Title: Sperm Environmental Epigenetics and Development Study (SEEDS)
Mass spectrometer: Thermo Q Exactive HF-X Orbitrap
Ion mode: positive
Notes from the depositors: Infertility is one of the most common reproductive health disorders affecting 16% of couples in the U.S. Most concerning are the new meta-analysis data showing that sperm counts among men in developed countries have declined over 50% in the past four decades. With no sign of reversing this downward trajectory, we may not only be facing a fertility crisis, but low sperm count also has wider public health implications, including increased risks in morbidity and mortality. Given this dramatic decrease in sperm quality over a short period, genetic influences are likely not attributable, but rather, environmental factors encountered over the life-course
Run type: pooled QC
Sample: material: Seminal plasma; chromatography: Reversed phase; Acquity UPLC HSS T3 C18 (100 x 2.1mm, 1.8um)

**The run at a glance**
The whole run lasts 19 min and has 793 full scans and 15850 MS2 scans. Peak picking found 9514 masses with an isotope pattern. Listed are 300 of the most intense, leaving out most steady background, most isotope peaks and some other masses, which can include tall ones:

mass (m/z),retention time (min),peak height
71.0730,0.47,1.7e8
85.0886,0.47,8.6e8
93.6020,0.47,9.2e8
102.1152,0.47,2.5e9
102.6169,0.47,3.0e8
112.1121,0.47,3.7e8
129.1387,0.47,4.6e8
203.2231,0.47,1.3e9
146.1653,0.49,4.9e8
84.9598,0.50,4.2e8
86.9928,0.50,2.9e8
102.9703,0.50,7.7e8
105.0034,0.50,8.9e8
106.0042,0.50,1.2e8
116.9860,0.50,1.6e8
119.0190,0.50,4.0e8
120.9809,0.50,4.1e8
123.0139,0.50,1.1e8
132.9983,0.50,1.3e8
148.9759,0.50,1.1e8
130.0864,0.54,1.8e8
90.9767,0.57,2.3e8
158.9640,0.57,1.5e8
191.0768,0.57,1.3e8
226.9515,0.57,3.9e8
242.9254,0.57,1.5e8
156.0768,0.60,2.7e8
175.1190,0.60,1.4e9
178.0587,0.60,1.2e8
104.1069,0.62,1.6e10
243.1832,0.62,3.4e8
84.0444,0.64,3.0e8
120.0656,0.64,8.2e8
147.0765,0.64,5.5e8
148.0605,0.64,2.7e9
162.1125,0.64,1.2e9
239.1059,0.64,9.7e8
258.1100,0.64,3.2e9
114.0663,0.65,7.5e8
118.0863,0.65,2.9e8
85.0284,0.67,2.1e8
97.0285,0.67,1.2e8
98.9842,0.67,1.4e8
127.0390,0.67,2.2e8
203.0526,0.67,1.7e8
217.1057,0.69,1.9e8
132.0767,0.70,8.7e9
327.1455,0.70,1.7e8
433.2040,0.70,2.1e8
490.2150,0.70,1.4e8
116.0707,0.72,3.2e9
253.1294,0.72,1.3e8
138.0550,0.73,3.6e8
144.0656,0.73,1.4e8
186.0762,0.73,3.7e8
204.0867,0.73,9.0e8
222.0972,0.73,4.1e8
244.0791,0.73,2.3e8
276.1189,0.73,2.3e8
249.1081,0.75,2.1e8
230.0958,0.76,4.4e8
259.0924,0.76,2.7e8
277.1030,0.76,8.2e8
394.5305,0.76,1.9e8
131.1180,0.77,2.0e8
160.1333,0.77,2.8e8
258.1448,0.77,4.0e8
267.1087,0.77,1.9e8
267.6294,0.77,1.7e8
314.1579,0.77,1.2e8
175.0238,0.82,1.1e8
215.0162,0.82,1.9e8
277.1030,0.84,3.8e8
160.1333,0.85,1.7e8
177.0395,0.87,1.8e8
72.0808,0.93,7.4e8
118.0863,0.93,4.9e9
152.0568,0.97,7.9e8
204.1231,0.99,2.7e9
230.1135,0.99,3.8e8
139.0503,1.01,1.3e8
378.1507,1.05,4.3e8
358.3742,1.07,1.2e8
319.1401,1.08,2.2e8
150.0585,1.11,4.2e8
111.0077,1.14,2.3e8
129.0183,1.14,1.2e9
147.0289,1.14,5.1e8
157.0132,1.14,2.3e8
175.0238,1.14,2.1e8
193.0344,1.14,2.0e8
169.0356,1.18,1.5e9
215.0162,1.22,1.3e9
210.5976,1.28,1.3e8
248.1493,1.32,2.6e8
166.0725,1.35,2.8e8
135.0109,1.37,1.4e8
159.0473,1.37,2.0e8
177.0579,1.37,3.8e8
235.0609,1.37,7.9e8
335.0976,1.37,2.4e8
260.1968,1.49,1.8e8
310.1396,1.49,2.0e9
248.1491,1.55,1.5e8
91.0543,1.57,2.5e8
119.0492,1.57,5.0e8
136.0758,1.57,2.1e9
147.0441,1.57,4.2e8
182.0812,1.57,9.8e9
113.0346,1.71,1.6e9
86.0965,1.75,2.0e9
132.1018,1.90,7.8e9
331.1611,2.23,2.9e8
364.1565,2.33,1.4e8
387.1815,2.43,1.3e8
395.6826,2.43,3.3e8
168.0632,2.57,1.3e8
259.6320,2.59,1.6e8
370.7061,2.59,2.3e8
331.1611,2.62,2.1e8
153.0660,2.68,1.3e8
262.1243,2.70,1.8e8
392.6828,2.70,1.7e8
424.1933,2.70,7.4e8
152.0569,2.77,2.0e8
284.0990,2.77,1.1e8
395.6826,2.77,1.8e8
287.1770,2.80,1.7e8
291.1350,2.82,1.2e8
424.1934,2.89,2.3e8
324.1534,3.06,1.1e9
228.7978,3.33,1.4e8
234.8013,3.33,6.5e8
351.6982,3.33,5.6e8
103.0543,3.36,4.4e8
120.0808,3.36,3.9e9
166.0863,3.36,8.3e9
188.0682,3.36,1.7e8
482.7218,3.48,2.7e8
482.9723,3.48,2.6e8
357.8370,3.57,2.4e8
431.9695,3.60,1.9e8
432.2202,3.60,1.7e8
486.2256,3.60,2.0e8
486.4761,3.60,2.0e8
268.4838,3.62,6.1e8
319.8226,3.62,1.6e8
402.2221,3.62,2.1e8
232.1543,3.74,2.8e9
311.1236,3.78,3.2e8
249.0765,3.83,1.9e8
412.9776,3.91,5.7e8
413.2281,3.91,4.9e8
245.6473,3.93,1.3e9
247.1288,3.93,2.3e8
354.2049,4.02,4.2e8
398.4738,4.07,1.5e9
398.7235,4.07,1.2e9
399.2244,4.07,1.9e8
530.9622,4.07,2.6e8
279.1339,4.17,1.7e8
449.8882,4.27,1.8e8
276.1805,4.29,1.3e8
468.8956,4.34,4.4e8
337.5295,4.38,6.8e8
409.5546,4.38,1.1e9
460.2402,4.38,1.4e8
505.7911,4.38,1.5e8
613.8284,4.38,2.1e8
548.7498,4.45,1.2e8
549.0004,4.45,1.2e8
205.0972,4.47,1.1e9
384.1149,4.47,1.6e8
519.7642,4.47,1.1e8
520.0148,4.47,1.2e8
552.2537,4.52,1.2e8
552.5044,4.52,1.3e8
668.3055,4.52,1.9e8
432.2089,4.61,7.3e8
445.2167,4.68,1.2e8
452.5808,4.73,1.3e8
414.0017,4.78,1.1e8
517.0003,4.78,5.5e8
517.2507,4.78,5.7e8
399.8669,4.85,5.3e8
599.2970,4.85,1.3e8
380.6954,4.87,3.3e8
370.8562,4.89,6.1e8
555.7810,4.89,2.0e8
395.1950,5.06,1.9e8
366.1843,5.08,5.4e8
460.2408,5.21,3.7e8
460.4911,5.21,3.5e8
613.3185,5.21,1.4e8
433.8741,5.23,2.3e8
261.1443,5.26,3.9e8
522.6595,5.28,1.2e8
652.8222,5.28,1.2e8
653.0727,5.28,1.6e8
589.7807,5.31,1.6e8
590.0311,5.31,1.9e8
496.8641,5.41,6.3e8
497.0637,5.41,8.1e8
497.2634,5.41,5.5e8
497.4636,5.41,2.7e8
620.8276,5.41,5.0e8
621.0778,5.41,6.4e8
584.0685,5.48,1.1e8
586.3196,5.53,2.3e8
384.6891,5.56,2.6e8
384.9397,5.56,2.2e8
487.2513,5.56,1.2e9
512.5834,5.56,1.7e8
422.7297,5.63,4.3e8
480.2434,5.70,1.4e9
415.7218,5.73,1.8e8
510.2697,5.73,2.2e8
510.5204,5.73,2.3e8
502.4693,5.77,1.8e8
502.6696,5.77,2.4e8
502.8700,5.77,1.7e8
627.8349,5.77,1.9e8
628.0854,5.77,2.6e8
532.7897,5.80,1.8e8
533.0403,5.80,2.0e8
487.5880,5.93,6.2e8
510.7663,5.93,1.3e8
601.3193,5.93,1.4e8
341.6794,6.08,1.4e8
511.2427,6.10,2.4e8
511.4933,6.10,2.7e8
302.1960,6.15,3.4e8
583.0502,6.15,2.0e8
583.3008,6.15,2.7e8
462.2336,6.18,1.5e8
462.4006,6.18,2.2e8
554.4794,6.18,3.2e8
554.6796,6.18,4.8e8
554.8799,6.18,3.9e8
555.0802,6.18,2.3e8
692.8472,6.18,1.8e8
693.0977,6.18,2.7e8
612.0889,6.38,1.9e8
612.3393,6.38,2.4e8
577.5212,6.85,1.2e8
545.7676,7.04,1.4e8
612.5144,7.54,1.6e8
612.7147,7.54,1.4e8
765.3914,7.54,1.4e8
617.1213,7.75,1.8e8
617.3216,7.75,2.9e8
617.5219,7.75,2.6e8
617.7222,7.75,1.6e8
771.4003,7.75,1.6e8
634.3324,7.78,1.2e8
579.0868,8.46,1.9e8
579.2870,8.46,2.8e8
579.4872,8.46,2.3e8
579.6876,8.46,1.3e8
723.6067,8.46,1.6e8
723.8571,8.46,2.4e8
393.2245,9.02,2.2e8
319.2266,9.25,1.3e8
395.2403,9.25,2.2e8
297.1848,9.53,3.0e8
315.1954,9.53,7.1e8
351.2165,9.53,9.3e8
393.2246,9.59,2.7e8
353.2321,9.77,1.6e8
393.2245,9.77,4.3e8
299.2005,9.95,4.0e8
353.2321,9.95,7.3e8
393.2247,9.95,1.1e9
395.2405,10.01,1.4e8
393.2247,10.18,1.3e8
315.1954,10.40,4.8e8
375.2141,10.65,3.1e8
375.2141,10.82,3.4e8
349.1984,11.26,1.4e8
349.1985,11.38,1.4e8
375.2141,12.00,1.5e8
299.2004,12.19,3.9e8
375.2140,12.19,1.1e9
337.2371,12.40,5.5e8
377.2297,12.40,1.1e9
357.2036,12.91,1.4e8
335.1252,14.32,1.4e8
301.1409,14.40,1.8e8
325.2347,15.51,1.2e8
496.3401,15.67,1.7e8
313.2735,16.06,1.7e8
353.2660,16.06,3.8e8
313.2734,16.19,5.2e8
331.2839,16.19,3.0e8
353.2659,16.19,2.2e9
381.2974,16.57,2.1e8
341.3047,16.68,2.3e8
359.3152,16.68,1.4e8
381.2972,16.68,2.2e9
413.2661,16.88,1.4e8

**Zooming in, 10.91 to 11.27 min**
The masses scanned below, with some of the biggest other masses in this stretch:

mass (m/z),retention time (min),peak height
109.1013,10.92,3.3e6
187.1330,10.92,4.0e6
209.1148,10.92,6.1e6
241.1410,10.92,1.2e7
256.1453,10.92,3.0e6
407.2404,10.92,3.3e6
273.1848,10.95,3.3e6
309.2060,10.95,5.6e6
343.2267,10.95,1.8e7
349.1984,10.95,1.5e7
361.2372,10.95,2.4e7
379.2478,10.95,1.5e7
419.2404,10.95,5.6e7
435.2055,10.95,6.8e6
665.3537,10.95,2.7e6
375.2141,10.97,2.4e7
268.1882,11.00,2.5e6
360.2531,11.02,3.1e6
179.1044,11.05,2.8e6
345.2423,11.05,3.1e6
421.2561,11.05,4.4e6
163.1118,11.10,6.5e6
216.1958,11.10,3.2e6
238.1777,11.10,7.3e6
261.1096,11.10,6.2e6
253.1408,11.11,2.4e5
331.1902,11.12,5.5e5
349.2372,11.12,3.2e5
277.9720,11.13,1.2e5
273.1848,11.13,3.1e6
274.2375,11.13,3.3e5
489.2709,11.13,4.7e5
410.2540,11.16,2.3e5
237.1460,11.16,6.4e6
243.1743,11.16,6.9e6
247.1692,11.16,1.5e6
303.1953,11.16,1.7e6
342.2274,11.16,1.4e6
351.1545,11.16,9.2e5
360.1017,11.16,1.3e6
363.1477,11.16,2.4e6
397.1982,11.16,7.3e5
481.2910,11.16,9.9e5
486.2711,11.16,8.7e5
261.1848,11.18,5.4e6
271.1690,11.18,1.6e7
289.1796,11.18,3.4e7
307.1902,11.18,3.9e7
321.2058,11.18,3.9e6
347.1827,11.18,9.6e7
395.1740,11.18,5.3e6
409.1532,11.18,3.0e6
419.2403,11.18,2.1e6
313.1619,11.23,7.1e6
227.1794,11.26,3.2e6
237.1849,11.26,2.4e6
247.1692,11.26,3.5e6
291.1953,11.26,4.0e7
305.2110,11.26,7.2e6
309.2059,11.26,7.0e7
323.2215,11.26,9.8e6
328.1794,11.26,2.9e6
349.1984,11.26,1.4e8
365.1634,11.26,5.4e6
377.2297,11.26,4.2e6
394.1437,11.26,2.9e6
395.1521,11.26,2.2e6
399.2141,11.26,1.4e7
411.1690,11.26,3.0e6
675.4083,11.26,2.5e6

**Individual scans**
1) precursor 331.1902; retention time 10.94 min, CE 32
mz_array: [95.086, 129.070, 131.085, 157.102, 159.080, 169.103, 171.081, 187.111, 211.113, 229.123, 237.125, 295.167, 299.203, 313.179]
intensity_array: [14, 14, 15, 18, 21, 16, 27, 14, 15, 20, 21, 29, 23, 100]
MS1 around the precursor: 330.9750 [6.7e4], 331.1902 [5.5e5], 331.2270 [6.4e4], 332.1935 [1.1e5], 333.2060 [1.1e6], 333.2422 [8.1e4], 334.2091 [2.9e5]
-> Neutral losses: H2O to 313.179. Fragments with one fitting formula: 131.085 C10H11+, 129.070 C10H9+, 95.086 C7H11+.

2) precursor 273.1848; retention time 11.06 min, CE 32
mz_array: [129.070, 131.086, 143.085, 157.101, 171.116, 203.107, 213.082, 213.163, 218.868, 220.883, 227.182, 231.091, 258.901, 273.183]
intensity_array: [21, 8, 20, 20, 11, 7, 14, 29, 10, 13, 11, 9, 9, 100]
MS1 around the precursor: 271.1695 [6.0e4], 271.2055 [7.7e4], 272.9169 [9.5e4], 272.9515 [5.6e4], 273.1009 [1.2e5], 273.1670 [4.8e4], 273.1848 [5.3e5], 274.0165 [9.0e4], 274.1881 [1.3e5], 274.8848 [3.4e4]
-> Ranked ion formulas (unconfirmed): C18H25O2+ 0.91. If C18H25O2+: assigned product ions: 213.163 C16H21+, 203.107 C13H15O2+, 157.101 C12H13+, 143.085 C11H11+, 131.086 C10H11+, 129.070 C10H9+. Neutral losses: C2H4O2 to 213.163.

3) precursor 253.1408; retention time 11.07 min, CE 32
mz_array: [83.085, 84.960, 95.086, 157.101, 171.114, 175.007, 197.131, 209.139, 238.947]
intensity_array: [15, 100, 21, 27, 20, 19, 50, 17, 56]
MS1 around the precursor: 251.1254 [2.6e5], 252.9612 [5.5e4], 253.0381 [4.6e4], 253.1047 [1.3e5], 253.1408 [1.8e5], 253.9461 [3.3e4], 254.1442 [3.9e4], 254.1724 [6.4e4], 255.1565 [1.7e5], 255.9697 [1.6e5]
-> Reads as inorganic or metal-containing ion. This scan alone may not settle the call. The spectrum may be mixed.

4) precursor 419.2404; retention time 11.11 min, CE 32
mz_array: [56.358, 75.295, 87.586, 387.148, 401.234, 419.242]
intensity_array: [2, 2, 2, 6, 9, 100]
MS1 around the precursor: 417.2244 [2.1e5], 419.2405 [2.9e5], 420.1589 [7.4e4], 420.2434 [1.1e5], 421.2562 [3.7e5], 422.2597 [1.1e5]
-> Best ion formula, uncertain: C22H36NaO6+. This scan alone may not settle the call.

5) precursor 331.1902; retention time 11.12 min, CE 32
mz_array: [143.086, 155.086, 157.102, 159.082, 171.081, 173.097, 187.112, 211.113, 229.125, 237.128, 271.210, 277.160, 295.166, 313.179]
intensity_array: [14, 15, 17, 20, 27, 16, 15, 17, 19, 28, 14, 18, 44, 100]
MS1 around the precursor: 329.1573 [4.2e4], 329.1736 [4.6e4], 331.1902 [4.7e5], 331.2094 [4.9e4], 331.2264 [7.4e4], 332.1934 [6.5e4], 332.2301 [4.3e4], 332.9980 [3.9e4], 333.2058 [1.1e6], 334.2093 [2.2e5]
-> The ion is C20H27O4+.

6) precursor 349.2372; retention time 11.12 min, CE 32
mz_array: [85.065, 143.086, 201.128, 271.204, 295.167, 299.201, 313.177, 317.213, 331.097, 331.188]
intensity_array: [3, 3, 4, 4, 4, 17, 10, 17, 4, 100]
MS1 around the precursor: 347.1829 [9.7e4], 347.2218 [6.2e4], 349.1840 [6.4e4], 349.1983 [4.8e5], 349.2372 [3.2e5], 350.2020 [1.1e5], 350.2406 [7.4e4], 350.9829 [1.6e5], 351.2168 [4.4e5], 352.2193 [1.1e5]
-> The ion is C21H33O4+. This scan alone may not settle the call. The spectrum may be mixed.

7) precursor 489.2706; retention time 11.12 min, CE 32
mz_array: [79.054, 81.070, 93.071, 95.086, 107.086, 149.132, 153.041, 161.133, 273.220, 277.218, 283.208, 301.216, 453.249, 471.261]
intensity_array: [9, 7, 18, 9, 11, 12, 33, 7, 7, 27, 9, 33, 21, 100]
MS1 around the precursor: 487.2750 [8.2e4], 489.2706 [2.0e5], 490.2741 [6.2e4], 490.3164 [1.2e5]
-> C25H37N4O6+; most likely C25H36N4O6 as [M+H]+. No structure assigned.
Peak assignments: 471.261 C25H35N4O5+ (loss of H2O) | 453.249 C25H33N4O4+ (loss of 2 H2O) | 301.216 C20H29O2+ | 161.133 C12H17+ | 153.041 C5H5N4O2+ | 149.132 C11H17+ | 107.086 C8H11+ | 95.086 C7H11+ | 93.071 C7H9+ | 81.070 C6H9+ | 79.054 C6H7+

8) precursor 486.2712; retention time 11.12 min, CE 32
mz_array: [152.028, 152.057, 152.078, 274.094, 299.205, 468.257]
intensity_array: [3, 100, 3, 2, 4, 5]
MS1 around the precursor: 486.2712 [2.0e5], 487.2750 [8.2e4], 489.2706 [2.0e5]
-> Best ion formula, uncertain: C25H36N5O5+.
Peak assignments: 152.057 C5H6N5O+

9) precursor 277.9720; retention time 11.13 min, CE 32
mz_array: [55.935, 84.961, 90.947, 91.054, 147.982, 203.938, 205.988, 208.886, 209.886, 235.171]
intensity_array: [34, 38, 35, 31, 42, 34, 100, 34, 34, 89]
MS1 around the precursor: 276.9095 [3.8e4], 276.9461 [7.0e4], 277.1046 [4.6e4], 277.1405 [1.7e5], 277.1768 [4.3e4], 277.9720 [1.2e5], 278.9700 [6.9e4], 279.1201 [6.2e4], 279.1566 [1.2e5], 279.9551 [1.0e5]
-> Reads as inorganic or metal-containing ion. This scan alone may not settle the call.

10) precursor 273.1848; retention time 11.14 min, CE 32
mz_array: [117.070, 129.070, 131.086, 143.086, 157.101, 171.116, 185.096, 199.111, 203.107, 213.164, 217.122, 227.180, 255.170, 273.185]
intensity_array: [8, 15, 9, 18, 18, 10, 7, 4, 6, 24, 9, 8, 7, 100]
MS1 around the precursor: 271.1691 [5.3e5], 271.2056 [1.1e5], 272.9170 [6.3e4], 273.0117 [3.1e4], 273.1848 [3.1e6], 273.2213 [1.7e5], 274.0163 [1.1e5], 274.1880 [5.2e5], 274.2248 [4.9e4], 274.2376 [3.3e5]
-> The ion is C18H25O2+.
Peak assignments: 273.185 C18H25O2+ (precursor) | 227.180 C17H23+ (loss of CH2O2) | 217.122 C14H17O2+ (loss of C4H8) | 213.164 C16H21+ (loss of C2H4O2) | 203.107 C13H15O2+ (loss of C5H10) | 199.111 C14H15O+ (loss of C4H10O) | 185.096 C13H13O+ (loss of C5H12O) | 171.116 C13H15+ | 157.101 C12H13+ | 143.086 C11H11+ | 131.086 C10H11+ | 129.070 C10H9+ | 117.070 C9H9+

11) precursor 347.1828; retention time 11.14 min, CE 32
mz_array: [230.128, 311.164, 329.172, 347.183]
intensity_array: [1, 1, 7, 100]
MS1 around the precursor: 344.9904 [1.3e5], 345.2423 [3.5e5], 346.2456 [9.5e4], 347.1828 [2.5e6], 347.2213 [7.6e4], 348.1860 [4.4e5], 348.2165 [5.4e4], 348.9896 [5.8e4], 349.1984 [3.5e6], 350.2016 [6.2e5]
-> Best ion formula, uncertain: C18H28NaO5+.
Peak assignments: 347.183 C18H28NaO5+ (precursor) | 329.172 C18H26NaO4+ (loss of H2O)
Chance of each structure for C18H28O5 [M+Na]+: CCC=CCC1C(O)CC(=O)C1C=CC(O)CCCCC(=O)O: 15% | CCC1C(=O)CC(O)C1C=CC(O)CC=CCCCCC(=O)O: 9% | CCC(O)C=CC1C(O)CC(=O)C1CC=CCCCCC(=O)O: 6% | CCCCCC(O)C=CC1=C(CCCCC(=O)O)C(=O)CC1O (in silico): 3% | none of these: 67%

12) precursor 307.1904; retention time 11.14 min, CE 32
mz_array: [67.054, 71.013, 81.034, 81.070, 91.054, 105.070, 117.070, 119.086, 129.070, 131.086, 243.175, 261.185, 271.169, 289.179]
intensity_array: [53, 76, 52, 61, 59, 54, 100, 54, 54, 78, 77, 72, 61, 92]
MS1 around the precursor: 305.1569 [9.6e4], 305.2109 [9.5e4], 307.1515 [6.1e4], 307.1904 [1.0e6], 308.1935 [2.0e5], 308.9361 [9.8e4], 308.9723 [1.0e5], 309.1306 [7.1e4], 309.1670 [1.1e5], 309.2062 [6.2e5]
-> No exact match. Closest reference: Prostaglandin E2, CCCCCC(O)C=CC1C(O)CC(=O)C1CC=CCCCC(=O)O ([M+H-H2O]+ 335.2217), shifted by -28.0313 (-C2H4). Ion formula C18H27O4+. The formula is firmer than the structure.
Peak assignments: 289.179 C18H25O3+ (loss of H2O) | 271.169 C18H23O2+ (loss of 2 H2O) | 243.175 C17H23O+ (loss of CH2O2 + H2O) | 131.086 C10H11+ | 129.070 C10H9+ | 119.086 C9H11+ | 117.070 C9H9+ | 105.070 C8H9+ | 91.054 C7H7+ | 81.070 C6H9+ | 71.013 C3H3O2+ | 67.054 C5H7+

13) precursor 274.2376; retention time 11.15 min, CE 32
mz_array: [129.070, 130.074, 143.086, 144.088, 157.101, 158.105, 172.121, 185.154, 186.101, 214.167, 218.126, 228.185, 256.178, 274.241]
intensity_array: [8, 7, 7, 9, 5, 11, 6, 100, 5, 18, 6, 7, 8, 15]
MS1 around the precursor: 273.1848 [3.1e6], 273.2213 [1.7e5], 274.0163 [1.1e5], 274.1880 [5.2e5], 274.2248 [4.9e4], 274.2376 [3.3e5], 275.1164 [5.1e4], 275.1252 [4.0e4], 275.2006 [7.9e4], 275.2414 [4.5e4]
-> C15H32NO3+; most likely C15H32NO3 as [M]+. No structure assigned. This scan alone may not settle the call. The spectrum may be mixed.
Peak assignments: 274.241 C15H32NO3+ (precursor) | 185.154 C11H21O2+ (loss of C4H11NO)
Chance of each structure for C15H32NO3 [M]+: CCCCCCCCC(=O)OCC[N+](C)(C)CCO (in silico): 10% | none of these: 90%

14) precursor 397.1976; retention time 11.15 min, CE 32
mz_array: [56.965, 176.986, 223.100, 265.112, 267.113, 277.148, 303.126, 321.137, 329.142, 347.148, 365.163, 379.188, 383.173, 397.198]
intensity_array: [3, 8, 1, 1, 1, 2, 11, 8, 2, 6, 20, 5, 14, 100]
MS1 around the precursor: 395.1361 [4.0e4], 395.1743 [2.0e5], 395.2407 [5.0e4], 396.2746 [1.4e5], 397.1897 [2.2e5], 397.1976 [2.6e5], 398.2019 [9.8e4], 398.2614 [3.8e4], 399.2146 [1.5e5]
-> The ion is C22H30NaO5+. This scan alone may not settle the call.

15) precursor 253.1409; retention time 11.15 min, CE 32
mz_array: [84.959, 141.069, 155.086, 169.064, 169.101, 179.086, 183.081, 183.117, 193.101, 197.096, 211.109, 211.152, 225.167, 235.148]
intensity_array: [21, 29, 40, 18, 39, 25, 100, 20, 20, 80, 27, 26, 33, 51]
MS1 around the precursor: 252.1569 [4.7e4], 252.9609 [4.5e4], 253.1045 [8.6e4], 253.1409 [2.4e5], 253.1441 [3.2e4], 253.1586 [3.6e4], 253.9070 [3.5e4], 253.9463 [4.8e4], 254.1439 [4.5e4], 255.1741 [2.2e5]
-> Reads as inorganic or metal-containing ion. This scan alone may not settle the call.

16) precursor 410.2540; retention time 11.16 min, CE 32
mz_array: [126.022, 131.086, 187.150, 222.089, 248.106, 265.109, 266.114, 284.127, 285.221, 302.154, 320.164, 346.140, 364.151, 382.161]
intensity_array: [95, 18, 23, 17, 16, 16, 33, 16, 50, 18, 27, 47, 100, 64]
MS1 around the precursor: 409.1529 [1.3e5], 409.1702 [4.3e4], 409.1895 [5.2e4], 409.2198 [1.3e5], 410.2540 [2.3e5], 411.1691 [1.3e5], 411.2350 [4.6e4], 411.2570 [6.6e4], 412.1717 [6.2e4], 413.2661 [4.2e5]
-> Best ion formula, uncertain: C22H36NO6+.

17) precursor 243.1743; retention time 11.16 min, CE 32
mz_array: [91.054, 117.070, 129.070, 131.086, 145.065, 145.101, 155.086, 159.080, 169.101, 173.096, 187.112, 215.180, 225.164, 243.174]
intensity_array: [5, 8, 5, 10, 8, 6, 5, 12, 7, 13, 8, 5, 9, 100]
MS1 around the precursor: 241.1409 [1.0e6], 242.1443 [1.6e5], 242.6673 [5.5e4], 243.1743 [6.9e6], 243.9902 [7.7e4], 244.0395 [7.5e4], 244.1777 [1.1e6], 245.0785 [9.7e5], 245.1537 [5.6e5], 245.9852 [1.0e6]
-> Comes out with scan 12, which has this ion among its fragments, so it may be a piece formed before the scan. Going by this scan only: The ion is C17H23O+.
Peak assignments: 243.174 C17H23O+ (precursor) | 225.164 C17H21+ (loss of H2O) | 215.180 C16H23+ (loss of CO) | 187.112 C13H15O+ (loss of C4H8) | 173.096 C12H13O+ (loss of C5H10) | 169.101 C13H13+ (loss of C4H10O) | 159.080 C11H11O+ (loss of C6H12) | 155.086 C12H11+ (loss of C5H12O) | 145.101 C11H13+ (loss of C6H10O) | 145.065 C10H9O+ (loss of C7H14) | 131.086 C10H11+ | 129.070 C10H9+ | 117.070 C9H9+ | 91.054 C7H7+

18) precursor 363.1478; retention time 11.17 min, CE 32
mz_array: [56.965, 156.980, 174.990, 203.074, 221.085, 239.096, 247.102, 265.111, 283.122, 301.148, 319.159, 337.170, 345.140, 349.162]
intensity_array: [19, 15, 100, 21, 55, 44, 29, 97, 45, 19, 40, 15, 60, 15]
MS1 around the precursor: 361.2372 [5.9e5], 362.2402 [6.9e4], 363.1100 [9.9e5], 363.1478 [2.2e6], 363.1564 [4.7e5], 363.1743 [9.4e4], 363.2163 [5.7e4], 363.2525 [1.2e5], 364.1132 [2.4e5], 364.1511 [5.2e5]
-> Reads as calcium adduct ion (CaC15H30NO4Cl+).

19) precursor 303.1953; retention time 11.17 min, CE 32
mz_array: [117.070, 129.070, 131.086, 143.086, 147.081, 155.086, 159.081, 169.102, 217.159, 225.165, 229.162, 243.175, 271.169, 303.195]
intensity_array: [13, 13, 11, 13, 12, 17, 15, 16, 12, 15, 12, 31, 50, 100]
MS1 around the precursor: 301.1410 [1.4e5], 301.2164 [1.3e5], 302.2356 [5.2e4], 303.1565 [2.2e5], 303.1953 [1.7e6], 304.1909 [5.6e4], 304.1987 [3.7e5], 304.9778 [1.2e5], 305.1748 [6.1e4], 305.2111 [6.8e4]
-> The ion is C19H27O3+.
Peak assignments: 303.195 C19H27O3+ (precursor) | 271.169 C18H23O2+ (loss of CH4O) | 243.175 C17H23O+ (loss of C2H4O2) | 225.165 C17H21+ (loss of C2H6O3) | 217.159 C15H21O+ (loss of C4H6O2) | 169.102 C13H13+ | 159.081 C11H11O+ | 155.086 C12H11+ | 147.081 C10H11O+ | 143.086 C11H11+ | 131.086 C10H11+ | 129.070 C10H9+ | 117.070 C9H9+

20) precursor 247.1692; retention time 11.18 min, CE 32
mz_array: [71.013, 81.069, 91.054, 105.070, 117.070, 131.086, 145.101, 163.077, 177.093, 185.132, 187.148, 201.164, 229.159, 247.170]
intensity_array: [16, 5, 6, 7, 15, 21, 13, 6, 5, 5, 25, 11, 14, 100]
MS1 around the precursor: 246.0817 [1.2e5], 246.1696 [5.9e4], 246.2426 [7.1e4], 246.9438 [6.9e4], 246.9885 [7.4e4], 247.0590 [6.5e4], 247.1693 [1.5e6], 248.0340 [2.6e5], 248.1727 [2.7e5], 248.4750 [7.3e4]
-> The ion is C16H23O2+.
Peak assignments: 247.170 C16H23O2+ (precursor) | 229.159 C16H21O+ (loss of H2O) | 201.164 C15H21+ (loss of CH2O2) | 187.148 C14H19+ (loss of C2H4O2) | 185.132 C14H17+ (loss of C2H6O2) | 145.101 C11H13+ | 131.086 C10H11+ | 117.070 C9H9+ | 105.070 C8H9+ | 91.054 C7H7+ | 81.069 C6H9+ | 71.013 C3H3O2+

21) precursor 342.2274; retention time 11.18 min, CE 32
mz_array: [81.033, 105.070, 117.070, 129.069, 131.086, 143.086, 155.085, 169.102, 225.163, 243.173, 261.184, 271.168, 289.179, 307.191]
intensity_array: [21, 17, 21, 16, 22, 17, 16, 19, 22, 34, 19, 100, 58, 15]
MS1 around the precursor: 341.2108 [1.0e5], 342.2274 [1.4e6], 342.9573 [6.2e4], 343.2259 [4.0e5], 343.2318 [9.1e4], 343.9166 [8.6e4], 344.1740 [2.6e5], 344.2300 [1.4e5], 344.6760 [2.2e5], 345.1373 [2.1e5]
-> C18H32NO5+; most likely C18H28O5 as [M+NH4]+. No structure assigned.
Peak assignments: 307.191 C18H27O4+ (loss of H2O + NH3) | 225.163 C17H21+ | 155.085 C12H11+ | 143.086 C11H11+ | 131.086 C10H11+ | 129.069 C10H9+ | 117.070 C9H9+ | 105.070 C8H9+ | 81.033 C5H5O+
Chance of each structure for C18H28O5 [M+NH4]+: 2,3-dinor-prostaglandin E2, CCCCCC(O)C=CC1C(O)CC(=O)C1CC=CCC(=O)O: 24% | none of these: 76%

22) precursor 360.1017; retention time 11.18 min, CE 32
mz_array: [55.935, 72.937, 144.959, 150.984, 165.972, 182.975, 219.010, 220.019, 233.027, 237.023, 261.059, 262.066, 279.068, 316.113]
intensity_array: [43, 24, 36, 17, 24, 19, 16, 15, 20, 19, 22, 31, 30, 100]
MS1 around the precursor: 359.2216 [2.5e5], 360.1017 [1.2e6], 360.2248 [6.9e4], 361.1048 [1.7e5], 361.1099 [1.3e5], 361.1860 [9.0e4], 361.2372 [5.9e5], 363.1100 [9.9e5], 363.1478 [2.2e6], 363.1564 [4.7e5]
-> Reads as iron adduct ion (FeC18H24O4+).

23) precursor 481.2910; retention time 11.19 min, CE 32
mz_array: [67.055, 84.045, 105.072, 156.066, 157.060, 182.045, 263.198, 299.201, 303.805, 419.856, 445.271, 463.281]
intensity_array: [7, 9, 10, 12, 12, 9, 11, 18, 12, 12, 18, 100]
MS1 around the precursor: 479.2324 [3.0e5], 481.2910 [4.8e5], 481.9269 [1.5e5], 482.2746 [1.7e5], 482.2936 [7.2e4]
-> Best ion formula, uncertain: C25H41N2O7+.
Peak assignments: 463.281 C25H39N2O6+ (loss of H2O) | 445.271 C25H37N2O5+ (loss of 2 H2O) | 299.201 C20H27O2+ | 182.045 C8H8NO4+ | 157.060 C6H9N2O3+ | 156.066 C7H10NO3+ | 84.045 C4H6NO+

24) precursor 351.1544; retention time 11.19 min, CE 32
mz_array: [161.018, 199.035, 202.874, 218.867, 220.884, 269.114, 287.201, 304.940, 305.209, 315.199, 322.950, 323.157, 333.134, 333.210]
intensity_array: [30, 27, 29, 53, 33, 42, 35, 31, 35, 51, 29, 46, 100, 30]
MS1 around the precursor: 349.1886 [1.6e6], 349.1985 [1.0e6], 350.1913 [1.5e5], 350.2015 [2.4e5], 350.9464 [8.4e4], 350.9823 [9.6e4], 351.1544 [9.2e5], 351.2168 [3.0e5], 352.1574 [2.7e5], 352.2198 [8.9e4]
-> Appears at about the same time as scan 12, and the two masses fit one molecule, C18H26O4, as [M+H]+ there and [M+2Na-H]+ here. Without that clue: Not annotated.

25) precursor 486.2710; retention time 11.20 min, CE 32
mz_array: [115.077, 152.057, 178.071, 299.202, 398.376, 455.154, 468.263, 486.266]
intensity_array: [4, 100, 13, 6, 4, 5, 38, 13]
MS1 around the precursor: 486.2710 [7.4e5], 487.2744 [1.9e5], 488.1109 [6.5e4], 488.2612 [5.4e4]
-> Best ion formula, uncertain: C25H36N5O5+.
Peak assignments: 486.266 C25H36N5O5+ (precursor) | 178.071 C6H12NO5+ | 152.057 C5H6N5O+

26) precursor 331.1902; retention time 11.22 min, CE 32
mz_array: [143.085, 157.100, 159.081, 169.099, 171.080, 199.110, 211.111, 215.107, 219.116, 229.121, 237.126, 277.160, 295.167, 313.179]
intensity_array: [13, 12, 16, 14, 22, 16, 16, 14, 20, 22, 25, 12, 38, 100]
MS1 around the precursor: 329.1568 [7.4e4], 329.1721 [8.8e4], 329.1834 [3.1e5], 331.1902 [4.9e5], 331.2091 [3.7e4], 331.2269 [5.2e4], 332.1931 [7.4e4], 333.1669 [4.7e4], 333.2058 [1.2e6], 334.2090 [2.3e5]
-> The ion is C20H27O4+. This scan alone may not settle the call.

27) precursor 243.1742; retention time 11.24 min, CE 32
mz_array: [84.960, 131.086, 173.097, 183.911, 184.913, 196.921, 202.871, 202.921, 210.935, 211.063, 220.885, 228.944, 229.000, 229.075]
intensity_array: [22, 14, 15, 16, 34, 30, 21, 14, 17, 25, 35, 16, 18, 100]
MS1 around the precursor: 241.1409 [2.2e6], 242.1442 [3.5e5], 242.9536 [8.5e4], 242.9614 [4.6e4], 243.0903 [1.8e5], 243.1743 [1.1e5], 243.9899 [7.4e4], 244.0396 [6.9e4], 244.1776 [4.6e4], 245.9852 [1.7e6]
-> Comes out with scan 12, whose fragments include this mass, so it may be a piece broken off in the ion source. Without that clue: Not annotated. The spectrum may be mixed.

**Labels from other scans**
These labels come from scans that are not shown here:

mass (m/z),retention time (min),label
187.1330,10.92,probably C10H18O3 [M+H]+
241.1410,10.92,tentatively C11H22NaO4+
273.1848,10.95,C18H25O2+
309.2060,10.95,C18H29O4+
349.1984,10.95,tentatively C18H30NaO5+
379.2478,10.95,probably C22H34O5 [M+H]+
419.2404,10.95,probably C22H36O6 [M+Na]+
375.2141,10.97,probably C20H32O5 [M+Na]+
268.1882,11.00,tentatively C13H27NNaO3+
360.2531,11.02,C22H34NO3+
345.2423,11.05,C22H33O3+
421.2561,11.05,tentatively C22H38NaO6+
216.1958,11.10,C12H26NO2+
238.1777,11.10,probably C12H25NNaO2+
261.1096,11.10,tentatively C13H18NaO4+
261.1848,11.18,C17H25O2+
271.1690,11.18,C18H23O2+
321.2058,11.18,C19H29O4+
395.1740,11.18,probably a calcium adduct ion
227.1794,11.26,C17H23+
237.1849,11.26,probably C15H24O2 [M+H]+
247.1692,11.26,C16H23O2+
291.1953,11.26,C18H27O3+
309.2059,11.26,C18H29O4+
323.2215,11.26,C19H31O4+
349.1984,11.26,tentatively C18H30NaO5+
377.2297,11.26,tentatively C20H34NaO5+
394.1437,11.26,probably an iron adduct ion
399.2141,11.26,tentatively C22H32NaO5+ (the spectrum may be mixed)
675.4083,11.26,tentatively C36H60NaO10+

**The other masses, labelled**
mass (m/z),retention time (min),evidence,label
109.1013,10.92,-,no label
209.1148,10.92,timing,probably [M+Na]+ of the molecule that gives 187.1330 (C10H18O3)
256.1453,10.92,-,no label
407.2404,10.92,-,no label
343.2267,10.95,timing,probably [M+H-2H2O]+ of the molecule that gives 379.2478 (C22H34O5)
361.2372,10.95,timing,probably [M+H-H2O]+ of the molecule that gives 379.2478 (C22H34O5)
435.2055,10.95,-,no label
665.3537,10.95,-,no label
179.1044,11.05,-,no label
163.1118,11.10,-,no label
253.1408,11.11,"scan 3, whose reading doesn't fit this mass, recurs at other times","no label (perhaps background, or a peak's tail)"
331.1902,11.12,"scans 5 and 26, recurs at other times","probably C20H27O4+ (perhaps background, or a peak's tail)"
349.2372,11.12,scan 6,probably C21H33O4+ (the spectrum may be mixed)
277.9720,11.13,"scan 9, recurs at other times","probably an inorganic or metal-containing ion (perhaps background, or a peak's tail)"
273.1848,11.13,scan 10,C18H25O2+
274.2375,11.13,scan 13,probably C15H32NO3 [M]+ (the spectrum may be mixed)
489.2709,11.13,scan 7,probably C25H36N4O6 [M+H]+
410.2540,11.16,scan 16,tentatively C22H36NO6+
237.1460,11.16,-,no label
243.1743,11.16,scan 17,C17H23O+
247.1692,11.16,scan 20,C16H23O2+
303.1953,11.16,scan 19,C19H27O3+
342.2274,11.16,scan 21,probably C18H28O5 [M+NH4]+
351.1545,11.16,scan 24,no label
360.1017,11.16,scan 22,probably an iron adduct ion
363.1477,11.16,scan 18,probably a calcium adduct ion
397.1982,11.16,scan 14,probably C22H30NaO5+
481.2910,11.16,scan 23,tentatively C25H41N2O7+
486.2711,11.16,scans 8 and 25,tentatively C25H36N5O5+
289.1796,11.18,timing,probably [M+H-2H2O]+ of the molecule that gives 342.2274 (C18H28O5)
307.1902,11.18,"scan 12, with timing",probably [M+H-H2O]+ of the molecule that gives 342.2274 (C18H28O5)
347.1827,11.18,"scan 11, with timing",probably [M+Na]+ of the molecule that gives 342.2274 (C18H28O5)
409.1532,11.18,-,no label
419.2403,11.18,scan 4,tentatively C22H36NaO6+
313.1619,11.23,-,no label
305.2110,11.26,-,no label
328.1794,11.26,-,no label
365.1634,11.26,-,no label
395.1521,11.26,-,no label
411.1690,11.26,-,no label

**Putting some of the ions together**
- At 10.92 min, 2 masses probably come from one molecule, C10H18O3: 187.1330 [M+H]+ and 209.1148 [M+Na]+.
- At 10.95 min, 3 masses probably come from one molecule, C22H34O5: 379.2478 [M+H]+, 361.2372 [M+H-H2O]+ and 343.2267 [M+H-2H2O]+.
- At 11.16 min, 4 masses probably come from one molecule, C18H28O5: 342.2274 [M+NH4]+, 347.1827 [M+Na]+, 307.1902 [M+H-H2O]+ and 289.1796 [M+H-2H2O]+.